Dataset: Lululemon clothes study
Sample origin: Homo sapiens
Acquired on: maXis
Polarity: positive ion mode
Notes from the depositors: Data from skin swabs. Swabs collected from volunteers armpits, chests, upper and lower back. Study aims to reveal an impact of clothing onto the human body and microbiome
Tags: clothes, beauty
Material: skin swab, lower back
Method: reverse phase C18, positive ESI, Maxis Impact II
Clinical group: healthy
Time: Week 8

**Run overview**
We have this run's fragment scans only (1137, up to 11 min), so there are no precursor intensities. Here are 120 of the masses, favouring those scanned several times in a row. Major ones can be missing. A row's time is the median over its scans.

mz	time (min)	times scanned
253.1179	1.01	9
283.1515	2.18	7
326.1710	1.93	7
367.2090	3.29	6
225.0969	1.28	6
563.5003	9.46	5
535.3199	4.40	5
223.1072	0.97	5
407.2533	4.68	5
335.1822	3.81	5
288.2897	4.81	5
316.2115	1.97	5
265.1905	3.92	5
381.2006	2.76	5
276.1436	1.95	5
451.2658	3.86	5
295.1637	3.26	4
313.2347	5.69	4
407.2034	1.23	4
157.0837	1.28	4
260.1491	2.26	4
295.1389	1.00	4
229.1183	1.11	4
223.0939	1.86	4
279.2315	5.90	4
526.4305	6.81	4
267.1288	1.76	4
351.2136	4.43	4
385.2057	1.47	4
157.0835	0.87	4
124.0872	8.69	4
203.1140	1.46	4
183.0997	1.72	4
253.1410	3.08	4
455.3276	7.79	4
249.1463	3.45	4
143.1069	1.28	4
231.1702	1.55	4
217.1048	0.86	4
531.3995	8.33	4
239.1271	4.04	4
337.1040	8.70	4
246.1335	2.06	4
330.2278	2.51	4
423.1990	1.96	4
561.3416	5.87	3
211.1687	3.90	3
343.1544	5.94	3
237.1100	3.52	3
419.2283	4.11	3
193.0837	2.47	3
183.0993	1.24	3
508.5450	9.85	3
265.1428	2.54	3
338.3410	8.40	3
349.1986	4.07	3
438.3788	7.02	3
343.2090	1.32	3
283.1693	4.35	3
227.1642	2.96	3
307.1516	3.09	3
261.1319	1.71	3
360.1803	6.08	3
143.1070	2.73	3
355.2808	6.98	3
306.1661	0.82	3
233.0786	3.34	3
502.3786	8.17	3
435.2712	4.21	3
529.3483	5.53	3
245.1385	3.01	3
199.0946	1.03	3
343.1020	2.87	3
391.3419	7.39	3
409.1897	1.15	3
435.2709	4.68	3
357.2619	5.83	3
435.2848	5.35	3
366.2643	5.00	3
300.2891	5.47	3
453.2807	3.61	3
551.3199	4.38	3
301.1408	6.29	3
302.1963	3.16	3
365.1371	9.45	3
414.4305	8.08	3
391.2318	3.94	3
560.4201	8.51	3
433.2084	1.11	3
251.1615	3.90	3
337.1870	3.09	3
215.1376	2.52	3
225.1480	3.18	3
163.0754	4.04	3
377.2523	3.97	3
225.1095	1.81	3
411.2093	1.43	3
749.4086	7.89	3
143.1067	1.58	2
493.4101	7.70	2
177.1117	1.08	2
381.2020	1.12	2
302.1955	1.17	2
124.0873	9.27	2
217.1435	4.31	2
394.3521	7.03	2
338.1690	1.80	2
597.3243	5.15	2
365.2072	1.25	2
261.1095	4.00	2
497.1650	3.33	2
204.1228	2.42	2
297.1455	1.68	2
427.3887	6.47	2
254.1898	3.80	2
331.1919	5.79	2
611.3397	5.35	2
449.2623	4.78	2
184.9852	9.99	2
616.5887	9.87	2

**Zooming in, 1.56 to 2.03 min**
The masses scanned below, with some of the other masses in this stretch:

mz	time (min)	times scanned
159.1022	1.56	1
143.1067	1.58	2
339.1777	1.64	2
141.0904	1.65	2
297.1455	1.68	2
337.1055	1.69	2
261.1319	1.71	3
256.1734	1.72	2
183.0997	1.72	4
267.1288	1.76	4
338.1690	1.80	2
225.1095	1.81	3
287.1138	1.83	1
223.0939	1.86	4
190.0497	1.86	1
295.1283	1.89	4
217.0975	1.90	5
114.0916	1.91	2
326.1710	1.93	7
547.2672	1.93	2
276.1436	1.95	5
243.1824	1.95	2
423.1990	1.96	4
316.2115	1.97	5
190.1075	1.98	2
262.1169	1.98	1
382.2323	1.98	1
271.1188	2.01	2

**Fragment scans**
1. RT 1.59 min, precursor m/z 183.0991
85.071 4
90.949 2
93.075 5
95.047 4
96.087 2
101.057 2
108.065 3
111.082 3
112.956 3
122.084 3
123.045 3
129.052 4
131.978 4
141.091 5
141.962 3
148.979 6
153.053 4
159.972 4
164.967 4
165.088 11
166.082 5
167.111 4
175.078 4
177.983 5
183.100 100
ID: Tentative composition C8H16NaO3+. This scan alone may not settle the call.

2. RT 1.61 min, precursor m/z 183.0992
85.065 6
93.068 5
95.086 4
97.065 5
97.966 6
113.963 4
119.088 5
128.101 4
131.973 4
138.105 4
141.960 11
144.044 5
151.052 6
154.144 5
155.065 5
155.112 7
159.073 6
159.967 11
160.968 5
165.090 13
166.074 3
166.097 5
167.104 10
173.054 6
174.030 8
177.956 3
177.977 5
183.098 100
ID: Neutral losses: NH3 to 166.074, H2O to 165.090. No confident formula. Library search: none.

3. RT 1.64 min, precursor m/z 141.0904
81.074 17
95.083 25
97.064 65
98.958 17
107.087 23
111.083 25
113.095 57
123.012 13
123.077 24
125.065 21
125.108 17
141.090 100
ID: Likely formula C8H12O2 ([M+H]+, ion C8H13O2+).

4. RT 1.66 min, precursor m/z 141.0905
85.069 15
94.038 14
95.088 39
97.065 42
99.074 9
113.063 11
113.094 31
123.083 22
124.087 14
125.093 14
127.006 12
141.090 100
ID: Ion formula C8H13O2+; adduct and structure open.

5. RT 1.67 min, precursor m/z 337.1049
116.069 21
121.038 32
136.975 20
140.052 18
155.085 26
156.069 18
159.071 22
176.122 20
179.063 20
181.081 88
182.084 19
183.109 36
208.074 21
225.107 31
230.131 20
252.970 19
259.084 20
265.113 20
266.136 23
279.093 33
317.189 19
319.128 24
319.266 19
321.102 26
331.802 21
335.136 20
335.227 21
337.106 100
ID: Tentative composition C18H18NaO5+. This ion alone may not settle the call. Some main peaks are unassigned, so the spectrum may be mixed.

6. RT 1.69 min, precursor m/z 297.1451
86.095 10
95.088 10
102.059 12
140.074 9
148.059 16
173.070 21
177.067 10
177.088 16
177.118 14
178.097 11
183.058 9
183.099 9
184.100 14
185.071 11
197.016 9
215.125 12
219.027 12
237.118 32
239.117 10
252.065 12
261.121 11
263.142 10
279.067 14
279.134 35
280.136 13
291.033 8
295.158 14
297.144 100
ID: Neutral losses: H2O to 279.134. Small ions: 86.095 C5H12N+. No confident formula. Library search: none.

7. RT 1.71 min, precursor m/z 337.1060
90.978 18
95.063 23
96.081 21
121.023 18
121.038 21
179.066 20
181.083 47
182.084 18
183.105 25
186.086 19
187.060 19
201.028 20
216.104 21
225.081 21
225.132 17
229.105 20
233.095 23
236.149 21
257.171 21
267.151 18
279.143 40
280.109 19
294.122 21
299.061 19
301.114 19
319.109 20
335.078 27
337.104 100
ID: Tentative composition C18H18NaO5+. This ion alone may not settle the call. Some main peaks are unassigned, so the spectrum may be mixed.

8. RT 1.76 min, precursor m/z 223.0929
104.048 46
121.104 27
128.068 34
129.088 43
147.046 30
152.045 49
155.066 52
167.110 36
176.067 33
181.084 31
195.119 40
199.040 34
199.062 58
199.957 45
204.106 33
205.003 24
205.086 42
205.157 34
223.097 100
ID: Tentative composition C10H16NaO4+. This ion alone may not settle the call. Some main peaks are unassigned, so the spectrum may be mixed.

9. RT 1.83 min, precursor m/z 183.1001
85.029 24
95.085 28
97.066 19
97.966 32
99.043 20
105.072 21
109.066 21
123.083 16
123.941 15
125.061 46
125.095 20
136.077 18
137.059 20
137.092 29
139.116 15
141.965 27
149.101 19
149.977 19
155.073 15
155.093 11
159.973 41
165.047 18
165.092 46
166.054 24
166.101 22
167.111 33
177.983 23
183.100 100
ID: Tentative composition C10H15O3+. Possibly formed in the source.

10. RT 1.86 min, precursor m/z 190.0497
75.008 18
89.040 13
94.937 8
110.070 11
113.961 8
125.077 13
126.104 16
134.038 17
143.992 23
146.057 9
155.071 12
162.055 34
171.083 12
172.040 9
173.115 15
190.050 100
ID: Tentative composition C10H8NO3+.

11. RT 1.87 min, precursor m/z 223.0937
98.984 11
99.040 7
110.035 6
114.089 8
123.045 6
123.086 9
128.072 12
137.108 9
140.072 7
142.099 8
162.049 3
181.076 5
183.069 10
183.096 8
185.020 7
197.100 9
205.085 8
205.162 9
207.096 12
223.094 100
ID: Tentative composition C10H16NaO4+. This scan alone may not settle the call.

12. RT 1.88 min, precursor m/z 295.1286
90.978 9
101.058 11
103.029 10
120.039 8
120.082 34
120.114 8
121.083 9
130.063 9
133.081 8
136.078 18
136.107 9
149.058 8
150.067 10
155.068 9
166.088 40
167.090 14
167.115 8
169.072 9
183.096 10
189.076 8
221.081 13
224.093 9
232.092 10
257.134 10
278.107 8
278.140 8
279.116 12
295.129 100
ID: Tentative composition C14H19N2O5+. Likely class: Carboxylic acids and derivatives.
Chance of each structure for C14H18N2O5 [M+H]+: Glutamylphenylalanine, NC(CCC(=O)NC(Cc1ccccc1)C(=O)O)C(=O)O, p=24%; Gaburedin A, O=C(O)CCCNC(=O)NC(Cc1ccccc1)C(=O)O, p=6%; CC(=O)NC(CO)C(=O)NC(Cc1ccccc1)C(=O)O, p=4%; none of these, p=66%
Annotated peaks: 101.058: C5H9O2+; 120.082: C8H10N+; 136.078: C8H10NO+; 149.058: C9H9O2+; 155.068: C3H11N2O5+; 166.088: C9H12NO2+; 189.076: C8H13O5+; 221.081: C12H13O4+ (C2H6N2O lost); 224.093: C11H14NO4+ (C3H5NO lost); 295.129: C14H19N2O5+ (precursor)

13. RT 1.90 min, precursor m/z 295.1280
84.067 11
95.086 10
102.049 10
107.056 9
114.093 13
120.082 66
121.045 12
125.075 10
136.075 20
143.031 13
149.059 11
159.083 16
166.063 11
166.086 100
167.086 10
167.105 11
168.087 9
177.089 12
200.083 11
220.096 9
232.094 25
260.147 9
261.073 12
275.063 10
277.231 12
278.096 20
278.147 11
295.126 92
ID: [M+H]+ of C14H18N2O5; best candidate, uncertain: Glutamylphenylalanine, NC(CCC(=O)NC(Cc1ccccc1)C(=O)O)C(=O)O. Likely class: Carboxylic acids and derivatives.
Chance of each structure for C14H18N2O5 [M+H]+: Glutamylphenylalanine, NC(CCC(=O)NC(Cc1ccccc1)C(=O)O)C(=O)O, p=62%; none of these, p=38%
Annotated peaks: 95.086: C7H11+; 114.093: C6H12NO+; 120.082: C8H10N+; 136.075: C8H10NO+; 149.059: C9H9O2+; 166.086: C9H12NO2+; 167.086: C13H11+; 167.105: C10H15O2+; 168.087: C5H14NO5+; 177.089: C6H13N2O4+; 220.096: C12H14NO3+ (C2H5NO2 lost); 295.126: C14H19N2O5+ (precursor)

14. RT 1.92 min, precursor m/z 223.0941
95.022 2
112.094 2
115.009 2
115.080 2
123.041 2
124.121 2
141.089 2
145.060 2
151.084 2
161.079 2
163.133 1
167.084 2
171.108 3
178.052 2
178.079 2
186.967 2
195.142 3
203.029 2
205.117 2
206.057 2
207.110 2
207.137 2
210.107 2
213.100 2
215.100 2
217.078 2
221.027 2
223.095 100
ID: Tentative composition C10H16NaO4+. This scan alone may not settle the call.

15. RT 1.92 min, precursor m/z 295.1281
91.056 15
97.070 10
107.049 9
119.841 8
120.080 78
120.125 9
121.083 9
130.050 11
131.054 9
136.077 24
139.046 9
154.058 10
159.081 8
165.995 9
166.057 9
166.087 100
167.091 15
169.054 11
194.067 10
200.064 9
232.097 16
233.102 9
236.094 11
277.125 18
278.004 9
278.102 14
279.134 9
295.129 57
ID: Likely Glutamylphenylalanine, NC(CCC(=O)NC(Cc1ccccc1)C(=O)O)C(=O)O (C14H18N2O5, [M+H]+). Likely class: Carboxylic acids and derivatives.
Chance of each structure for C14H18N2O5 [M+H]+: Glutamylphenylalanine, NC(CCC(=O)NC(Cc1ccccc1)C(=O)O)C(=O)O, p=79%; none of these, p=21%
Annotated peaks: 107.049: C7H7O+; 120.080: C8H10N+ phenylalanine immonium; 130.050: C5H8NO3+ (*C(=O)CCC(N)C(=O)O); 136.077: C8H10NO+; 159.081: C11H11O+; 166.087: C9H12NO2+ (*NC(Cc1ccccc1)C(=O)O); 232.097: C13H14NO3+ (CH5NO2 lost); 236.094: C12H14NO4+ (C2H5NO lost); 278.102: C14H16NO5+ (NH3 lost); 295.129: C14H19N2O5+ (precursor)

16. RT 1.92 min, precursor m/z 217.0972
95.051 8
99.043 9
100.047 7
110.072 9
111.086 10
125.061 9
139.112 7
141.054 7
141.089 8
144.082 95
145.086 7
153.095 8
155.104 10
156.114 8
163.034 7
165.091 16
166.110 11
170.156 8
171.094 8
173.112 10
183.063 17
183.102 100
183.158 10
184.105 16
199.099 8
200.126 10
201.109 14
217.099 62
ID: Tentative composition C12H13N2O2+. Some main peaks are unassigned, so the spectrum may be mixed.

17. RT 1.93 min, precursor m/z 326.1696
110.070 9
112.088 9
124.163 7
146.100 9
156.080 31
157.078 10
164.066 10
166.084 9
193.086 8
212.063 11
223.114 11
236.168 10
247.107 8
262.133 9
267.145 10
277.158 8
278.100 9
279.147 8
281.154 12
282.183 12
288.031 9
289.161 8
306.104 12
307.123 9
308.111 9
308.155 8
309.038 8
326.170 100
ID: Tentative composition C15H24N3O5+. This scan alone may not settle the call.
Chance of each structure for C15H23N3O5 [M+H]+: O=C(O)CCCCCCCC(=O)NC(Cc1cnc[nH]1)C(=O)O (in silico), p=13%; none of these, p=87%
Annotated peaks: 110.070: C5H8N3+; 156.080: C11H10N+; 157.078: C10H9N2+; 164.066: C4H10N3O4+; 193.086: C11H13O3+; 247.107: C13H15N2O3+; 282.183: C14H24N3O3+ (CO2 lost); 326.170: C15H24N3O5+ (precursor)

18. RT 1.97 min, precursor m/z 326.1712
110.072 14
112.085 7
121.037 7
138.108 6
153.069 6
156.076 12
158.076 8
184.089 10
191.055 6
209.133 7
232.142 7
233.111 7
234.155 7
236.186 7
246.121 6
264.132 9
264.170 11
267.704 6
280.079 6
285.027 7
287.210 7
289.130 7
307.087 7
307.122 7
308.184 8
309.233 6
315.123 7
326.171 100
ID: Tentative composition C15H24N3O5+. This scan alone may not settle the call.
Chance of each structure for C15H23N3O5 [M+H]+: O=C(O)CCCCCCCC(=O)NC(Cc1cnc[nH]1)C(=O)O (in silico), p=13%; none of these, p=87%
Annotated peaks: 110.072: C5H8N3+; 112.085: C5H10N3+; 153.069: C12H9+; 156.076: C6H10N3O2+; 233.111: C9H17N2O5+ (C6H7N lost); 264.132: C13H18N3O3+ (C2H6O2 lost); 264.170: C14H22N3O2+ (CH2O3 lost); 326.171: C15H24N3O5+ (precursor)

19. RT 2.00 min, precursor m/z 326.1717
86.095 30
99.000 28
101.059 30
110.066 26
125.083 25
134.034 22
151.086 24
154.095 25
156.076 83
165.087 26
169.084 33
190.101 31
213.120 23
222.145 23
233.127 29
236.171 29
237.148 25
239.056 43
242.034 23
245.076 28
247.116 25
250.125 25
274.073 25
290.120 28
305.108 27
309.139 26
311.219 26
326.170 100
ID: Tentative composition C15H24N3O5+. This scan alone may not settle the call.

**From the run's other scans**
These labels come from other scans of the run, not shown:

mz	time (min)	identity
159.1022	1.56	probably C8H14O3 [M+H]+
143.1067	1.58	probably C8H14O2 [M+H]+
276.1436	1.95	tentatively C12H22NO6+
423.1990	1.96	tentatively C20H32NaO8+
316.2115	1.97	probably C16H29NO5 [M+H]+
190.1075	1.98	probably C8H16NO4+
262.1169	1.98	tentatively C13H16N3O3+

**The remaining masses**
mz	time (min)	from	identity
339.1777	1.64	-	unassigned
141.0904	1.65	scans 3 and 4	probably C8H12O2 [M+H]+
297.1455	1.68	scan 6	unassigned
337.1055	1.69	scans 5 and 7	tentatively C18H18NaO5+ (the spectrum may be mixed)
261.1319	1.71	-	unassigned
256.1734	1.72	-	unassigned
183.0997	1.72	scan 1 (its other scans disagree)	tentatively C8H16NaO3+
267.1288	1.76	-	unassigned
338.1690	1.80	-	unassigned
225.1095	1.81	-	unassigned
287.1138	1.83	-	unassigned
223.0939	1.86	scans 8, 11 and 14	tentatively C10H16NaO4+ (the spectrum may be mixed)
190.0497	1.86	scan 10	tentatively C10H8NO3+
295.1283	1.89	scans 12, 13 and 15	likely Glutamylphenylalanine, C14H18N2O5 [M+H]+
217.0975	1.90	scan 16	tentatively C12H13N2O2+ (the spectrum may be mixed)
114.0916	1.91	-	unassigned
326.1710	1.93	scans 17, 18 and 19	tentatively C15H24N3O5+
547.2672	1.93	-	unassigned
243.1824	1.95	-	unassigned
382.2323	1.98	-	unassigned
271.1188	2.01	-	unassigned